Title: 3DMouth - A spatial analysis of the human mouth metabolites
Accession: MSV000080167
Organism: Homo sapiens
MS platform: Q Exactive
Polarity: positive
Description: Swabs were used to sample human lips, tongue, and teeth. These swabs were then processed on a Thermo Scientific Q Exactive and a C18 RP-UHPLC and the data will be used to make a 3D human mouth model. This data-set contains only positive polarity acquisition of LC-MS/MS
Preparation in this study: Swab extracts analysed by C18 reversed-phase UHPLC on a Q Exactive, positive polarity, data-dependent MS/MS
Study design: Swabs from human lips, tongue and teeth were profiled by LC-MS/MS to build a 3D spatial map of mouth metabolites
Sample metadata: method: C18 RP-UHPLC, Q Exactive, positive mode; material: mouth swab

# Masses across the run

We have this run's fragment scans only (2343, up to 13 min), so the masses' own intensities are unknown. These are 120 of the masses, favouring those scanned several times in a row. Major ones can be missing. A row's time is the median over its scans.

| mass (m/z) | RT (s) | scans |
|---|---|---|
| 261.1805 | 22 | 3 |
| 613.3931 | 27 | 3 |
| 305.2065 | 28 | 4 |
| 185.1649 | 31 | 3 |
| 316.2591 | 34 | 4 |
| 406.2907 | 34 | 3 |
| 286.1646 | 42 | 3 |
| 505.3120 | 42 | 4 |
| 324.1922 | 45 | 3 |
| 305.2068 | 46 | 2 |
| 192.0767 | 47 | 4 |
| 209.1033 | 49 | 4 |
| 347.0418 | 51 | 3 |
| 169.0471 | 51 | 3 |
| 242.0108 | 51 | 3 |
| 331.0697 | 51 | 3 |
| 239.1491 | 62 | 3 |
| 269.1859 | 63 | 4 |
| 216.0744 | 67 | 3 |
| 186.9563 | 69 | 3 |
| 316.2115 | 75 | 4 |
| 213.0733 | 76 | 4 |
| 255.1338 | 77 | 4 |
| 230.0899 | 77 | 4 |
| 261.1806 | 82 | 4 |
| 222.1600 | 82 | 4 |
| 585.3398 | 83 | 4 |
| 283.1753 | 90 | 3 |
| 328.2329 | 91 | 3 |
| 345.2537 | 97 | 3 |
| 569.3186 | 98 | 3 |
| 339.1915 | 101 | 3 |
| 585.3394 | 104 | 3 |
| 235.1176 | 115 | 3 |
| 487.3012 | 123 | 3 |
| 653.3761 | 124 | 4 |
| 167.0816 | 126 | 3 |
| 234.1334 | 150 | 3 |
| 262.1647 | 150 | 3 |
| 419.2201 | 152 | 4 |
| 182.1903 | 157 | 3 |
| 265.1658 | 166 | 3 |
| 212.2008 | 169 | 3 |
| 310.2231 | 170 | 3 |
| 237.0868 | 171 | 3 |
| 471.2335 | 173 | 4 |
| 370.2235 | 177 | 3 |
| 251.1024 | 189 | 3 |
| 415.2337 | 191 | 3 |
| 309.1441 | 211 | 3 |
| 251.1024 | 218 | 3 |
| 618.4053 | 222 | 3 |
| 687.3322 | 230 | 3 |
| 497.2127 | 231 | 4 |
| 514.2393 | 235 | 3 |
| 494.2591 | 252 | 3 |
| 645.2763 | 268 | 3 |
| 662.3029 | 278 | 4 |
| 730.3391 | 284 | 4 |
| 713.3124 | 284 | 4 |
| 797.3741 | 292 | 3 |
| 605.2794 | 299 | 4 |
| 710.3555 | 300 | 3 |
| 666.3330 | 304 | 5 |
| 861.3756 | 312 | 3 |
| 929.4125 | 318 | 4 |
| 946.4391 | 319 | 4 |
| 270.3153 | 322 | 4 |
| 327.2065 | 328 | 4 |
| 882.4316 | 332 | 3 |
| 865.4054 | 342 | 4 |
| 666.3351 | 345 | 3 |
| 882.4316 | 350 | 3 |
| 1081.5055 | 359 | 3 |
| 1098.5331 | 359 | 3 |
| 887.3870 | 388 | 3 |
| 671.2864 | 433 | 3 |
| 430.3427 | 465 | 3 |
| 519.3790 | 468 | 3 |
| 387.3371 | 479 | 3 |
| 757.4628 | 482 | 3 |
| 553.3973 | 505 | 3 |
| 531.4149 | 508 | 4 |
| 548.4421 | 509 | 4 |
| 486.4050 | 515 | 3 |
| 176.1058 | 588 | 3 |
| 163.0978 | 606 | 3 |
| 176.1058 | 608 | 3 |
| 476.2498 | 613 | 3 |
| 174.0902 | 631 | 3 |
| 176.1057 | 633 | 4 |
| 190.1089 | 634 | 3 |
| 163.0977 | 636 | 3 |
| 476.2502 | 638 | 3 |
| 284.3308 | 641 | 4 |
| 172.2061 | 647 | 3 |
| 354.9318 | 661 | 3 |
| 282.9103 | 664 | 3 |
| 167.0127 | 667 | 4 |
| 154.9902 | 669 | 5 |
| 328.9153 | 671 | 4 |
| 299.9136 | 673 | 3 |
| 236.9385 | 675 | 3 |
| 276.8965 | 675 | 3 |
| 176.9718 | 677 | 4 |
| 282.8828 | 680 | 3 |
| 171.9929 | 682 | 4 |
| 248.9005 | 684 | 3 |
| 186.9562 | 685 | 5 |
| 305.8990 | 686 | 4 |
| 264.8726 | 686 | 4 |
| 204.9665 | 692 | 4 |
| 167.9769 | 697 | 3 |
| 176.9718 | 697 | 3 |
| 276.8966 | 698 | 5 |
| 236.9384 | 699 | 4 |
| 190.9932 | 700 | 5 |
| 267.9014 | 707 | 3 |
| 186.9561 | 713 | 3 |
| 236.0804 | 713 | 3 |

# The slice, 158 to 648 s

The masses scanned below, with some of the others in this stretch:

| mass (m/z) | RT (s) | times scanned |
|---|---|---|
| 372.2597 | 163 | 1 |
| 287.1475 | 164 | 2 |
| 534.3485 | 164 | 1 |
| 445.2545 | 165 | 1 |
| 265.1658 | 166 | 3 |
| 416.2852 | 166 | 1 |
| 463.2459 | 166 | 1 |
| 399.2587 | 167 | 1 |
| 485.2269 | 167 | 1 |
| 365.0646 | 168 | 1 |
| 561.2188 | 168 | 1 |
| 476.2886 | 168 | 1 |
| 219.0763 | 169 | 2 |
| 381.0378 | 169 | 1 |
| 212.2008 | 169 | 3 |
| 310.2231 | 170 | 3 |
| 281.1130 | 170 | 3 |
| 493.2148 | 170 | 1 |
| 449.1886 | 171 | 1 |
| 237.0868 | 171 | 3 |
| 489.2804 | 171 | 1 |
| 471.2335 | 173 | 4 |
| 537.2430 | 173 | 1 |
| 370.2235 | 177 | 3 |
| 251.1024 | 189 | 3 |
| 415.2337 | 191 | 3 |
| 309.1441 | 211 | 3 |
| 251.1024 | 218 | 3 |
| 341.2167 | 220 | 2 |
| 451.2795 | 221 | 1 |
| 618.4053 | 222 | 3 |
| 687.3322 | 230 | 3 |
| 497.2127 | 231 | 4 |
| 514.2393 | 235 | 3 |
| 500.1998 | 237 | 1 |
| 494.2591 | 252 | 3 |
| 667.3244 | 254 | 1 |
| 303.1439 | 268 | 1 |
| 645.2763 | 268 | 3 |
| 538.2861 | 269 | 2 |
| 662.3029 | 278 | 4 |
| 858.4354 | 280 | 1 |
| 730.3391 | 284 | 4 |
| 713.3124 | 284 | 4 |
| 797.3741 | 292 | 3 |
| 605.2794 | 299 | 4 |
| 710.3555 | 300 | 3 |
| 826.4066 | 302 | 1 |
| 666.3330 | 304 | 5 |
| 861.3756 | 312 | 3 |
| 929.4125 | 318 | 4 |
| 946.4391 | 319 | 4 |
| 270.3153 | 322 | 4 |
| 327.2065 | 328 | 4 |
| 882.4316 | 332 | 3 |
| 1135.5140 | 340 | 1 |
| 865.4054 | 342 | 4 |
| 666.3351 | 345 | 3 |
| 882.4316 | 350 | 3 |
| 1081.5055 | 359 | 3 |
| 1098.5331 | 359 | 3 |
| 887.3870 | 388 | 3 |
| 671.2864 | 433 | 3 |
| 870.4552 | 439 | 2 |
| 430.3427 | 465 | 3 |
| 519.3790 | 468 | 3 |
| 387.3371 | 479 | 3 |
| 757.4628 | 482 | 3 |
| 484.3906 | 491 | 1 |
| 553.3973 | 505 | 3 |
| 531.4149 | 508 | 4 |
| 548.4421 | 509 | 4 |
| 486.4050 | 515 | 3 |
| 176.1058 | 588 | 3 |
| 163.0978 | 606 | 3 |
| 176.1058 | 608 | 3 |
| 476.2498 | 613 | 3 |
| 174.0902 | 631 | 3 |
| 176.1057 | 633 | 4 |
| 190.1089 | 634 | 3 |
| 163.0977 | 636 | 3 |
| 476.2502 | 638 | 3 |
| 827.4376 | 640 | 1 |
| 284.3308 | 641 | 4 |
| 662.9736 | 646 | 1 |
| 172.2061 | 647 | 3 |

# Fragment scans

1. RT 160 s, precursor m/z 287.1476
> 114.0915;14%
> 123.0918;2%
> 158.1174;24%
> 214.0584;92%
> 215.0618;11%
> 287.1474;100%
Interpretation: Best ion formula, uncertain: C13H20N4NaO2+. This ion alone may not settle the call. Estimated probability 0.72.
Fragment ions:
- 114.0915 C6H12NO+ (loss of C7H8N3NaO)
- 158.1174 C8H16NO2+ (loss of C5H4N3Na)
- 214.0584 C9H9N3NaO2+ (loss of C4H11N)
- 287.1474 C13H20N4NaO2+ precursor

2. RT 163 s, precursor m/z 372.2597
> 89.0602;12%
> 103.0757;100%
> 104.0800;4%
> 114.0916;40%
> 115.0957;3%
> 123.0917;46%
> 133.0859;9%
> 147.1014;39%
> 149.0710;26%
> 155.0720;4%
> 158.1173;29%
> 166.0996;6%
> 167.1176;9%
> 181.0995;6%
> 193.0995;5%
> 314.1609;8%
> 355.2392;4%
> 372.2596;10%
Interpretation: Best ion formula, uncertain: C16H38NO8+. Estimated probability 0.78.
Fragment ions:
- 89.0602 C4H9O2+
- 103.0757 C5H11O2+
- 133.0859 C6H13O3+
- 147.1014 C7H15O3+
- 158.1173 C8H16NO2+
- 372.2596 C16H38NO8+ precursor

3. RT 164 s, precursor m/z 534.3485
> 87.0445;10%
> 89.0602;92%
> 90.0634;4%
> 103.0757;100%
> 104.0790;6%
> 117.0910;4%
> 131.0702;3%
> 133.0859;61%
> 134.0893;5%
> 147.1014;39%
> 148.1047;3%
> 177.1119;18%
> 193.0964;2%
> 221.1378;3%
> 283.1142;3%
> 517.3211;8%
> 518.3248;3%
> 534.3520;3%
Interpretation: Likely COCCOCCOCCOCCOCCOCCOCCOCCOCCOCCOCCO (C23H48O12, [M+NH4]+). Estimated probability 0.77.
Fragment ions:
- 87.0445 C4H7O2+
- 89.0602 C4H9O2+
- 103.0757 C5H11O2+ from *CCOCCOC
- 117.0910 C6H13O2+
- 133.0859 C6H13O3+
- 147.1014 C7H15O3+ from *CCOCCOCCOC
- 177.1119 C8H17O4+
- 517.3211 C23H49O12+ (loss of NH3)
- 534.3520 C23H52NO12+ precursor
Candidates for C23H48O12 [M+NH4]+, with the chance of each:
- COCCOCCOCCOCCOCCOCCOCCOCCOCCOCCOCCO (77%)
- something else (23%)

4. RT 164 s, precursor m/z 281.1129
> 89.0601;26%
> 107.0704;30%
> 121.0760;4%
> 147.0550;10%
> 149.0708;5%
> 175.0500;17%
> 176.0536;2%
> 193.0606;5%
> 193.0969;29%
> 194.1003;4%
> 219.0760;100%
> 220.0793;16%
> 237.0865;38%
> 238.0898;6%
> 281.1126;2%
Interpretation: Small ions: 107.0704 C4H11O3+, 89.0601 C4H9O2+. Commonly read as 89.0601 (polyethylene glycol unit), though other structures fit. Candidate ion formulas, none certain: C13H17N2O5+, score 0.43.

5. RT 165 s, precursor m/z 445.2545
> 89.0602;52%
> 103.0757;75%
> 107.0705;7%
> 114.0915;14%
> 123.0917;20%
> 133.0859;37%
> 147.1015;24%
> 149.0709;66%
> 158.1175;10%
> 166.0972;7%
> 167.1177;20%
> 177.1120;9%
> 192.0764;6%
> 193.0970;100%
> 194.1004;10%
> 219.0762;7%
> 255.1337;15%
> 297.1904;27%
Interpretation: Small ions: 107.0705 C4H11O3+, 89.0602 C4H9O2+. Commonly read as 89.0602 (polyethylene glycol unit), though other structures fit. Candidate ion formulas, none certain: C21H37N2O8+, score 0.24.

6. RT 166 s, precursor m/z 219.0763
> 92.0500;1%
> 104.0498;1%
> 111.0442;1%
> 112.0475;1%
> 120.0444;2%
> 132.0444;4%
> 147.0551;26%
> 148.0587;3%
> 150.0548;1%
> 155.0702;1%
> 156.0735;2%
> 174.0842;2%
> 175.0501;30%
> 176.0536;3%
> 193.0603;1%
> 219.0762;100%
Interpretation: C11H11N2O3+; most likely C11H10N2O3 as [M+H]+. No structure assigned. Estimated probability 0.73.
Fragment ions:
- 120.0444 C7H6NO+ (loss of C4H5NO2)
- 132.0444 C8H6NO+ (loss of C3H5NO2)
- 147.0551 C8H7N2O+ (loss of C3H4O2)
- 150.0548 C8H8NO2+ (loss of C3H3NO)
- 175.0501 C9H7N2O2+ (loss of C2H4O)
- 219.0762 C11H11N2O3+ precursor

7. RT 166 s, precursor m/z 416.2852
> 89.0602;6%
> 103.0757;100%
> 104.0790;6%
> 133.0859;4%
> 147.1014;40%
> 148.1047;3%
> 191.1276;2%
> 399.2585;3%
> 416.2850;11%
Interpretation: Likely COCCOCCOCCOCCOCCOCCOCCOCCOC (C18H38O9, [M+NH4]+). Estimated probability 0.79. Class: Organooxygen compounds.
Fragment ions:
- 89.0602 C4H9O2+ from *COCCOC
- 103.0757 C5H11O2+ from *CCOCCOC
- 133.0859 C6H13O3+ from *COCCOCCOC
- 147.1014 C7H15O3+ from *CCOCCOCCOC
- 416.2850 C18H42NO9+ precursor
Candidates for C18H38O9 [M+NH4]+, with the chance of each:
- COCCOCCOCCOCCOCCOCCOCCOCCOC (79%)
- something else (21%)

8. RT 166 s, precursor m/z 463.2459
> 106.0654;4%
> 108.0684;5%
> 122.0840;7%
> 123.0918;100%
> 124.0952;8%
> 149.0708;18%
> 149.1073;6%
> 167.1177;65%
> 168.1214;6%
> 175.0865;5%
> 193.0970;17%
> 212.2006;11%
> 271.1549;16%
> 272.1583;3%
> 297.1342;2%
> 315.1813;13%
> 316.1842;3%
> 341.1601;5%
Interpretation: C25H31N6O3+; most likely C25H30N6O3 as [M+H]+. No structure assigned. Estimated probability 0.87. Class: Benzene and substituted derivatives.
Fragment ions:
- 106.0654 C7H8N+
- 123.0918 C7H11N2+
- 149.0708 C8H9N2O+
- 149.1073 C9H13N2+
- 167.1177 C9H15N2O+
- 175.0865 C10H11N2O+
- 193.0970 C10H13N2O2+
- 315.1813 C17H23N4O2+ (loss of C8H8N2O)
- 341.1601 C18H21N4O3+ (loss of C7H10N2)

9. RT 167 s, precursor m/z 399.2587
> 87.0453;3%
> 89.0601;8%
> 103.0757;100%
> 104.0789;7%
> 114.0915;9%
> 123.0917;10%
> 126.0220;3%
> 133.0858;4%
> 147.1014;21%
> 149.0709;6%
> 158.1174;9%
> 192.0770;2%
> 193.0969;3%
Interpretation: Elutes with scan 7, and the two masses fit one molecule, C18H38O9, as [M+NH4]+ there and [M+H]+ here. Tentatively COCCOCCOCCOCCOCCOCCOCCOCCOC (C18H38O9, [M+H]+). Estimated probability 0.57.
Fragment ions:
- 89.0601 C4H9O2+
- 103.0757 C5H11O2+
- 133.0858 C6H13O3+
- 147.1014 C7H15O3+
Candidates for C18H38O9 [M+H]+, with the chance of each:
- COCCOCCOCCOCCOCCOCCOCCOCCOC (57%)
- something else (43%)

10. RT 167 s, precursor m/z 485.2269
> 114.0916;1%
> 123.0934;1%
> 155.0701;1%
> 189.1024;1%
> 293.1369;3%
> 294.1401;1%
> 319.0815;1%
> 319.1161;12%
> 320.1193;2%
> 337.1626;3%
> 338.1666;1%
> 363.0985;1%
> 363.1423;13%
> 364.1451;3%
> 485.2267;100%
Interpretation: Appears at about the same time as scan 8, and together they fit one molecule, C25H30N6O3, as [M+H]+ there and [M+Na]+ here. That would make the ion C25H30N6NaO3+.
Fragment ions:
- 114.0916 C6H12NO+
- 123.0934 C7H11N2+
- 189.1024 C11H13N2O+
- 319.1161 C16H16N4NaO2+ (loss of C9H14N2O)
- 337.1626 C17H22N4NaO2+ (loss of C8H8N2O)
- 485.2267 C25H30N6NaO3+ precursor

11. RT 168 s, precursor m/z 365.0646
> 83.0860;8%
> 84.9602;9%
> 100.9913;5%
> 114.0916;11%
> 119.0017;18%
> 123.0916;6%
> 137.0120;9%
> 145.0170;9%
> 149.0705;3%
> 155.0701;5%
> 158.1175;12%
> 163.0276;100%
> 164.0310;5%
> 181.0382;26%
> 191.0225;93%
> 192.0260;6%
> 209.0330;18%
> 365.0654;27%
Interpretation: Small ions: 83.0860 C6H11+. Candidate ion formulas, none certain: C12H17N2O9S+, score 0.21.

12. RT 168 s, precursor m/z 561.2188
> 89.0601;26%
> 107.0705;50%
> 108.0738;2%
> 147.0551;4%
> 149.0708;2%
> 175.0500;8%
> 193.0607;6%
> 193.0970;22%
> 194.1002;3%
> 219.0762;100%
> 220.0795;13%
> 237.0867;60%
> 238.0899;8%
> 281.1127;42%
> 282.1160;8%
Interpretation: Small ions: 107.0705 C4H11O3+, 89.0601 C4H9O2+. Commonly read as 89.0601 (polyethylene glycol unit), though other structures fit.

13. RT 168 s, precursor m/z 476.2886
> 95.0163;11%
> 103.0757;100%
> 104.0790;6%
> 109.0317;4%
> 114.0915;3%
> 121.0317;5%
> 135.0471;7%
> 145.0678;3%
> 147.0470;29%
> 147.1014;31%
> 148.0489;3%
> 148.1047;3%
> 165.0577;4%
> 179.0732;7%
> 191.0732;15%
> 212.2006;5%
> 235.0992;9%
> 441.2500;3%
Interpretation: Best ion formula, uncertain: C20H46NO9S+. Estimated probability 0.69.
Fragment ions:
- 95.0163 C2H7O2S+
- 103.0757 C5H11O2+
- 121.0317 C4H9O2S+
- 135.0471 C5H11O2S+
- 147.0470 C6H11O2S+
- 147.1014 C7H15O3+
- 165.0577 C6H13O3S+
- 179.0732 C7H15O3S+
- 191.0732 C8H15O3S+
- 212.2006 C13H26NO+

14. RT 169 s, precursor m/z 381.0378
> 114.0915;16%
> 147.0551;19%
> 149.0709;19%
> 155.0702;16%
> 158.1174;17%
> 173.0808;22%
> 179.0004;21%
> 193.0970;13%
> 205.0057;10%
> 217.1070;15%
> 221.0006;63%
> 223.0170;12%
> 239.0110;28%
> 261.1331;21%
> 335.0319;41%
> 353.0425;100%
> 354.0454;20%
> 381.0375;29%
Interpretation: Reads as metal adduct ion. Estimated probability 0.66.

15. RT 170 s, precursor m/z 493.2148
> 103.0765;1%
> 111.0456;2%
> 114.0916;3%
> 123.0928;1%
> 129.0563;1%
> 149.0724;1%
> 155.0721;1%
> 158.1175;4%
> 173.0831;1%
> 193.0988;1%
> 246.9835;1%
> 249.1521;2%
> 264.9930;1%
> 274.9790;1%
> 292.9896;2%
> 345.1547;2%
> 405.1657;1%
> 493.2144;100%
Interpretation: C22H34N2NaO9+; most likely C22H34N2O9 as [M+Na]+. No structure assigned. This ion alone may not settle the call. Estimated probability 0.90.
Fragment ions:
- 103.0765 C5H11O2+
- 111.0456 C6H7O2+
- 114.0916 C6H12NO+
- 123.0928 C7H11N2+
- 129.0563 C6H9O3+
- 149.0724 C8H9N2O+
- 158.1175 C8H16NO2+
- 292.9896 C10H6NaO9+
- 493.2144 C22H34N2NaO9+ precursor

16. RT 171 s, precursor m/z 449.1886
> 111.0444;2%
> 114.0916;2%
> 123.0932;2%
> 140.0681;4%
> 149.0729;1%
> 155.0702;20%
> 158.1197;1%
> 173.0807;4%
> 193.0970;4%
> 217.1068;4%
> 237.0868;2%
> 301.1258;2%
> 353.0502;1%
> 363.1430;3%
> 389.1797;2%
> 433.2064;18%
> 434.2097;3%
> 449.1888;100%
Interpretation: C20H30N2NaO8+; most likely C20H30N2O8 as [M+Na]+. No structure assigned. This ion alone may not settle the call. Estimated probability 0.82.
Fragment ions:
- 111.0444 C6H7O2+
- 114.0916 C6H12NO+
- 123.0932 C7H11N2+
- 140.0681 C5H11NNaO2+
- 149.0729 C8H9N2O+
- 449.1888 C20H30N2NaO8+ precursor

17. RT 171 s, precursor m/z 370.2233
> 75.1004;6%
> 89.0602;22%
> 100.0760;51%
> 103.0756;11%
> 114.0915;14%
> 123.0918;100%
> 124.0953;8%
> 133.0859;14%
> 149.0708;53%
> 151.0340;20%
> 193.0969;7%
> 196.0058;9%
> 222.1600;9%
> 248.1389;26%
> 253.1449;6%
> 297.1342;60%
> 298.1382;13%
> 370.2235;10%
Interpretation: C20H28N5O2+; most likely C20H27N5O2 as [M+H]+. No structure assigned. Estimated probability 0.88.
Fragment ions:
- 100.0760 C5H10NO+
- 103.0756 C5H11O2+
- 114.0915 C6H12NO+
- 123.0918 C7H11N2+
- 149.0708 C8H9N2O+
- 193.0969 C10H13N2O2+ (loss of C10H15N3)
- 222.1600 C12H20N3O+ (loss of C8H8N2O)
- 248.1389 C13H18N3O2+ (loss of C7H10N2)
- 253.1449 C15H17N4+ (loss of C5H11NO2)
- 297.1342 C16H17N4O2+ (loss of C4H11N)
- 370.2235 C20H28N5O2+ precursor

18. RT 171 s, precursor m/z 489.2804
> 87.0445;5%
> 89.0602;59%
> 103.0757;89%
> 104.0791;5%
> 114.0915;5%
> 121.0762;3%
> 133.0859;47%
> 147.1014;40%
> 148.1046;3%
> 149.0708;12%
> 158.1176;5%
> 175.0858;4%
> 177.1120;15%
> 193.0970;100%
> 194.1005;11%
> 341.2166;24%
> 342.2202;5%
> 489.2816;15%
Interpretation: C23H41N2O9+; most likely C23H40N2O9 as [M+H]+. No structure assigned. Estimated probability 0.83.
Fragment ions:
- 87.0445 C4H7O2+
- 89.0602 C4H9O2+
- 103.0757 C5H11O2+
- 114.0915 C6H12NO+
- 133.0859 C6H13O3+
- 147.1014 C7H15O3+
- 149.0708 C8H9N2O+
- 158.1176 C8H16NO2+
- 177.1120 C8H17O4+
- 193.0970 C10H13N2O2+
- 341.2166 C15H33O8+ (loss of C8H8N2O)
- 489.2816 C23H41N2O9+ precursor

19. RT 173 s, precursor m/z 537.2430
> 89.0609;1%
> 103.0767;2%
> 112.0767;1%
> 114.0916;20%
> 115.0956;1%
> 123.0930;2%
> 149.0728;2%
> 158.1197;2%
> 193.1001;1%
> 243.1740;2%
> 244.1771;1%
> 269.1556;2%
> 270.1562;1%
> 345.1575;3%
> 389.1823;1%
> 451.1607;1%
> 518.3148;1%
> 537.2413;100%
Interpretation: Small ions: 158.1197 C8H16NO2+, 123.0930 C7H11N2+.

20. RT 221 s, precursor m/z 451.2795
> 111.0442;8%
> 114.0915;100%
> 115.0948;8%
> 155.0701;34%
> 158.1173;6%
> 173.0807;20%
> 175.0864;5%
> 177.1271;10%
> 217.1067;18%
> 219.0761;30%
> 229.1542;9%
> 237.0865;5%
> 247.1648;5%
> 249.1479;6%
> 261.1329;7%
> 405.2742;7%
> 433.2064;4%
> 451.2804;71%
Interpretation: C24H39N2O6+; most likely C24H38N2O6 as [M+H]+. No structure assigned. Estimated probability 0.87.
Fragment ions:
- 111.0442 C6H7O2+
- 114.0915 C6H12NO+
- 158.1173 C8H16NO2+
- 177.1271 C12H17O+
- 217.1067 C10H17O5+
- 219.0761 C11H11N2O3+
- 229.1542 C11H21N2O3+
- 237.0865 C11H13N2O4+
- 247.1648 C11H23N2O4+
- 249.1479 C15H21O3+
- 261.1329 C12H21O6+ (loss of C12H18N2)
- 405.2742 C23H37N2O4+ (loss of CH2O2)
- 451.2804 C24H39N2O6+ precursor

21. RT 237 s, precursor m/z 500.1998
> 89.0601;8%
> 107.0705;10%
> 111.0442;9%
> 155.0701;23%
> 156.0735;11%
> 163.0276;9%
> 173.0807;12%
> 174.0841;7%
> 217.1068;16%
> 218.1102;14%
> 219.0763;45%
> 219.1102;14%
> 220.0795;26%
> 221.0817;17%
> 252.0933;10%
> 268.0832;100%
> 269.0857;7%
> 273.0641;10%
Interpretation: Small ions: 107.0705 C4H11O3+, 89.0601 C4H9O2+.

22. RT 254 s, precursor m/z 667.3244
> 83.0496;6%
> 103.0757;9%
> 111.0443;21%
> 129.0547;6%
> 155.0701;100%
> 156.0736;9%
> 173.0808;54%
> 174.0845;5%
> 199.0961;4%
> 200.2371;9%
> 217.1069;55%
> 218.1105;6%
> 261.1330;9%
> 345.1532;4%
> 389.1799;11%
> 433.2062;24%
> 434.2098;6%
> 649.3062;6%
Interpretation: C30H51O16+; most likely C30H50O16 as [M+H]+. No structure assigned. A better scan would help confirm this. Estimated probability 0.83.
Fragment ions:
- 83.0496 C5H7O+
- 103.0757 C5H11O2+
- 111.0443 C6H7O2+
- 129.0547 C6H9O3+
- 199.0961 C10H15O4+
- 217.1069 C10H17O5+
- 261.1330 C12H21O6+
- 345.1532 C16H25O8+
- 389.1799 C18H29O9+
- 433.2062 C20H33O10+
- 649.3062 C30H49O15+ (loss of H2O)

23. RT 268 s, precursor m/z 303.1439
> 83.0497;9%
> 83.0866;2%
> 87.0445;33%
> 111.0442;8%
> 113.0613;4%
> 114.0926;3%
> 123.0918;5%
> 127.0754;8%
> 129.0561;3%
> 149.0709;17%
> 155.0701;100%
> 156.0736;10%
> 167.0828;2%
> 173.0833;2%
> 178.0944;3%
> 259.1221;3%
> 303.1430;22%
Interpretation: Small ions: 87.0445 C4H7O2+. Candidate ion formulas, none certain: C15H19N4O3+, score 0.09.

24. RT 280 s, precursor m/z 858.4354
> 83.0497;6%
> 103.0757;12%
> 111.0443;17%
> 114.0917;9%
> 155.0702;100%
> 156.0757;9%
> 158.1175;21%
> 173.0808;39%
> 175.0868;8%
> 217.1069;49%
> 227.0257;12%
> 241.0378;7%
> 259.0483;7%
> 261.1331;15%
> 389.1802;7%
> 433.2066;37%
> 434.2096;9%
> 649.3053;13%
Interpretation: Best ion formula, uncertain: C38H68NO20+. Estimated probability 0.67.
Fragment ions:
- 83.0497 C5H7O+
- 103.0757 C5H11O2+
- 111.0443 C6H7O2+
- 158.1175 C8H16NO2+
- 217.1069 C10H17O5+
- 261.1331 C12H21O6+
- 389.1802 C18H29O9+
- 649.3053 C30H49O15+

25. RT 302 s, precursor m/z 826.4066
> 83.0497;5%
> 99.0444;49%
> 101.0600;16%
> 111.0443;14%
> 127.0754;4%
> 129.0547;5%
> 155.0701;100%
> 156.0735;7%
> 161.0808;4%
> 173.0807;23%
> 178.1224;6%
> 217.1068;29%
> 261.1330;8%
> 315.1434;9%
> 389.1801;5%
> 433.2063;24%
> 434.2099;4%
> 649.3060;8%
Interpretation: C37H64NO19+; most likely C37H60O19 as [M+NH4]+. No structure assigned. Estimated probability 0.82.
Fragment ions:
- 83.0497 C5H7O+
- 99.0444 C5H7O2+
- 101.0600 C5H9O2+
- 111.0443 C6H7O2+
- 129.0547 C6H9O3+
- 161.0808 C7H13O4+
- 178.1224 C11H16NO+
- 217.1068 C10H17O5+
- 261.1330 C12H21O6+
- 315.1434 C15H23O7+
- 389.1801 C18H29O9+
- 649.3060 C30H49O15+ (loss of C7H15NO4)

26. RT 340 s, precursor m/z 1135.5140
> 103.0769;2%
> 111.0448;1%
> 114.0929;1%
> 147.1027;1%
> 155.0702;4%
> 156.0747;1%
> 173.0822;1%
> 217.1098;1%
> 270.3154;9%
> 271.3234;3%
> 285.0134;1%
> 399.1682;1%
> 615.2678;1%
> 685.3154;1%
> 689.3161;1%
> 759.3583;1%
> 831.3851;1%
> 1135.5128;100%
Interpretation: Small ions: 114.0929 C6H12NO+, 103.0769 C5H11O2+.

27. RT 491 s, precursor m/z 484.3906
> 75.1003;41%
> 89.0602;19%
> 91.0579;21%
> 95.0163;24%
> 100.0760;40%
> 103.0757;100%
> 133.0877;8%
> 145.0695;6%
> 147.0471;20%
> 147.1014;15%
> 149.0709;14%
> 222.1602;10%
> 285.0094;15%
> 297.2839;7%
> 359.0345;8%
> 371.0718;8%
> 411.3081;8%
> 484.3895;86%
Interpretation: Small ions: 89.0602 C4H9O2+. Commonly read as 89.0602 (polyethylene glycol unit), though other structures fit.

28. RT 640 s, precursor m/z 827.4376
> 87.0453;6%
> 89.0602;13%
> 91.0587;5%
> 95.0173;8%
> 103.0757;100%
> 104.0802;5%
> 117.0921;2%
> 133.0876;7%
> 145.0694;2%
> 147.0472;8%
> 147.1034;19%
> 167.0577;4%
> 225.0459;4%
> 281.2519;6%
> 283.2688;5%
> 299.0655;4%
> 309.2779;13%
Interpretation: Small ions: 89.0602 C4H9O2+, 87.0453 C4H7O2+.

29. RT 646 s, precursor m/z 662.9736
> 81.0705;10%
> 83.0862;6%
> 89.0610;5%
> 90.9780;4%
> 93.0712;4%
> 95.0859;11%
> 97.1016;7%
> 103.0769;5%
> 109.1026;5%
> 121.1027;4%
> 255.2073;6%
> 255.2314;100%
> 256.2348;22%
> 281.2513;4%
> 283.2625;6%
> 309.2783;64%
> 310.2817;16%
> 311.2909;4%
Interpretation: Small ions: 97.1016 C7H13+, 83.0862 C6H11+, 81.0705 C6H9+.

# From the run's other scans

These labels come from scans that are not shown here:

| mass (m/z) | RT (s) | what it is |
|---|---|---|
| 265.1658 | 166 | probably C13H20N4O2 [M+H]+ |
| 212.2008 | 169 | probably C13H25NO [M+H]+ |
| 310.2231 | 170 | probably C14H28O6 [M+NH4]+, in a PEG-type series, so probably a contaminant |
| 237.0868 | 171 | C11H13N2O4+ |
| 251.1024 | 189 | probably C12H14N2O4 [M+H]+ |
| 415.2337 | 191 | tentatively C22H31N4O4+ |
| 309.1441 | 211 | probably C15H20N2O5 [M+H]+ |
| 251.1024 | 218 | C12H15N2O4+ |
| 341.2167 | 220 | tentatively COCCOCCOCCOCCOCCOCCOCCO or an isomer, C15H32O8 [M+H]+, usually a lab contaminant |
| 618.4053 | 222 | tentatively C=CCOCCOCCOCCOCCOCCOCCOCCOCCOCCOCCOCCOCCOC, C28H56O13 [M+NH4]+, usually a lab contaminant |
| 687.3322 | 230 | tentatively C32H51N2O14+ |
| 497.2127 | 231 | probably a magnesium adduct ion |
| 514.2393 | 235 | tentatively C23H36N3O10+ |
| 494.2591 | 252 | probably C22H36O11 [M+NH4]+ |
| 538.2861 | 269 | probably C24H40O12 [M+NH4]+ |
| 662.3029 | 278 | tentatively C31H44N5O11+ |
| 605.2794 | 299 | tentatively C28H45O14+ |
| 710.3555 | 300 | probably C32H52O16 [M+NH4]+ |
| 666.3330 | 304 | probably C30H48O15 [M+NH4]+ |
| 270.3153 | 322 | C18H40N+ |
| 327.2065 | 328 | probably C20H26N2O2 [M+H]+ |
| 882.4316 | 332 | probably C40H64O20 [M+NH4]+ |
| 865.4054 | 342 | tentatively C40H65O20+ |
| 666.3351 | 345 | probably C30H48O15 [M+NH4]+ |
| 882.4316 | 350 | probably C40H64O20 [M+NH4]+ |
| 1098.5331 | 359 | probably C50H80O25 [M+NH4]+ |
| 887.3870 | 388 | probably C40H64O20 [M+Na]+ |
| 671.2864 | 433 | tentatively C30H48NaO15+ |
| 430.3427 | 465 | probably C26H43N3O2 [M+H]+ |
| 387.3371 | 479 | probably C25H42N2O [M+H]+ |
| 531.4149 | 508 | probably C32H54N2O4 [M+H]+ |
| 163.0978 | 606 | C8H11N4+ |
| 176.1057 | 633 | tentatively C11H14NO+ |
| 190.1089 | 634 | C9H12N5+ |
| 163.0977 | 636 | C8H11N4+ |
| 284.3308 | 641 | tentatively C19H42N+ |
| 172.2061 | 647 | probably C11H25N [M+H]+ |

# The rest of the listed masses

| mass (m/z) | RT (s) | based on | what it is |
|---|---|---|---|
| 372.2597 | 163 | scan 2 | tentatively C16H38NO8+ |
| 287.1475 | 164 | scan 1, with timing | probably [M+Na]+ of the molecule that gives 265.1658 (C13H20N4O2) |
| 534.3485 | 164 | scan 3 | likely COCCOCCOCCOCCOCCOCCOCCOCCOCCOCCOCCO, C23H48O12 [M+NH4]+, usually a lab contaminant |
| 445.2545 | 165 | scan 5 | unassigned |
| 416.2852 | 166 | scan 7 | likely COCCOCCOCCOCCOCCOCCOCCOCCOC, C18H38O9 [M+NH4]+, usually a lab contaminant |
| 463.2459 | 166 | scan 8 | probably C25H30N6O3 [M+H]+ |
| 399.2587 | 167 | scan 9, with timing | probably [M+H]+ of the molecule that gives 416.2852 (likely COCCOCCOCCOCCOCCOCCOCCOCCOC), usually a lab contaminant |
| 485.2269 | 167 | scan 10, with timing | probably [M+Na]+ of the molecule that gives 463.2459 (C25H30N6O3) |
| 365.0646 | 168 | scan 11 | unassigned |
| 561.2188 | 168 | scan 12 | unassigned |
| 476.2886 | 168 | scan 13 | tentatively C20H46NO9S+, in a PEG-type series, so probably a contaminant |
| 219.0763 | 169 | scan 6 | probably C11H10N2O3 [M+H]+ |
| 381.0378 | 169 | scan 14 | probably a metal adduct ion |
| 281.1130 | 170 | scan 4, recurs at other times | unassigned (perhaps background, or a peak's tail) |
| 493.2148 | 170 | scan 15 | probably C22H34N2O9 [M+Na]+ |
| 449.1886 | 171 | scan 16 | probably C20H30N2O8 [M+Na]+ |
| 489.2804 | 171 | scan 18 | probably C23H40N2O9 [M+H]+ |
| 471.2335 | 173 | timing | probably [M+H]+ of the molecule that gives 493.2148 (C22H34N2O9) |
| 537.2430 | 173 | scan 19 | unassigned |
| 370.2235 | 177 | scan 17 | probably C20H27N5O2 [M+H]+ |
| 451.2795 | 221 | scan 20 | probably C24H38N2O6 [M+H]+ |
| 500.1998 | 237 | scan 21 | unassigned |
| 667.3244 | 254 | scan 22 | probably C30H50O16 [M+H]+ |
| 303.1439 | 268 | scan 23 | unassigned |
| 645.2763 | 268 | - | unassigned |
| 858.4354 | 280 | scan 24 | tentatively C38H68NO20+ |
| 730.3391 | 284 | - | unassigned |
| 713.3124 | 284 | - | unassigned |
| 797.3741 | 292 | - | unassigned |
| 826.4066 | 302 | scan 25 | probably C37H60O19 [M+NH4]+ |
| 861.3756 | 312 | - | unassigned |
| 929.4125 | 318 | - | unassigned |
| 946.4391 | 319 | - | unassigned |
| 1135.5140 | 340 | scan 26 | unassigned |
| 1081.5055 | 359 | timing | probably [M+H]+ of the molecule that gives 1098.5331 (C50H80O25) |
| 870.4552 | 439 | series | probably a PEG-type polymer or detergent, one of a series with steps of C2H4O |
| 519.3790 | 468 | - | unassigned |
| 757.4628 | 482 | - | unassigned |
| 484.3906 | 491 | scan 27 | unassigned |
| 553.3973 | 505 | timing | probably [M+Na]+ of the molecule that gives 531.4149 (C32H54N2O4) |
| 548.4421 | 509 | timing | probably [M+NH4]+ of the molecule that gives 531.4149 (C32H54N2O4) |
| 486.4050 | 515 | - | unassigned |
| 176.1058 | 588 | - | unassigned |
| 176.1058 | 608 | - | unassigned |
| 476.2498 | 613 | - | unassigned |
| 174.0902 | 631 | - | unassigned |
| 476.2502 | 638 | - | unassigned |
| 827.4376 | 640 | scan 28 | unassigned |
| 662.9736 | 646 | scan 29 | unassigned |

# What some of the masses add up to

- At 166 s, 2 masses probably come from one molecule, C13H20N4O2: 265.1658 [M+H]+ and 287.1475 [M+Na]+.
- At 166 s, 2 masses probably come from one molecule, likely COCCOCCOCCOCCOCCOCCOCCOCCOC (C18H38O9), usually a lab contaminant: 416.2852 [M+NH4]+ and 399.2587 [M+H]+.
- At 166 s, 2 masses probably come from one molecule, C25H30N6O3: 463.2459 [M+H]+ and 485.2269 [M+Na]+.
- At 170 s, 2 masses probably come from one molecule, C22H34N2O9: 493.2148 [M+Na]+ and 471.2335 [M+H]+.
- At 359 s, 2 masses probably come from one molecule, C50H80O25: 1098.5331 [M+NH4]+ and 1081.5055 [M+H]+.
- At 508 s, 3 masses probably come from one molecule, C32H54N2O4: 531.4149 [M+H]+, 553.3973 [M+Na]+ and 548.4421 [M+NH4]+.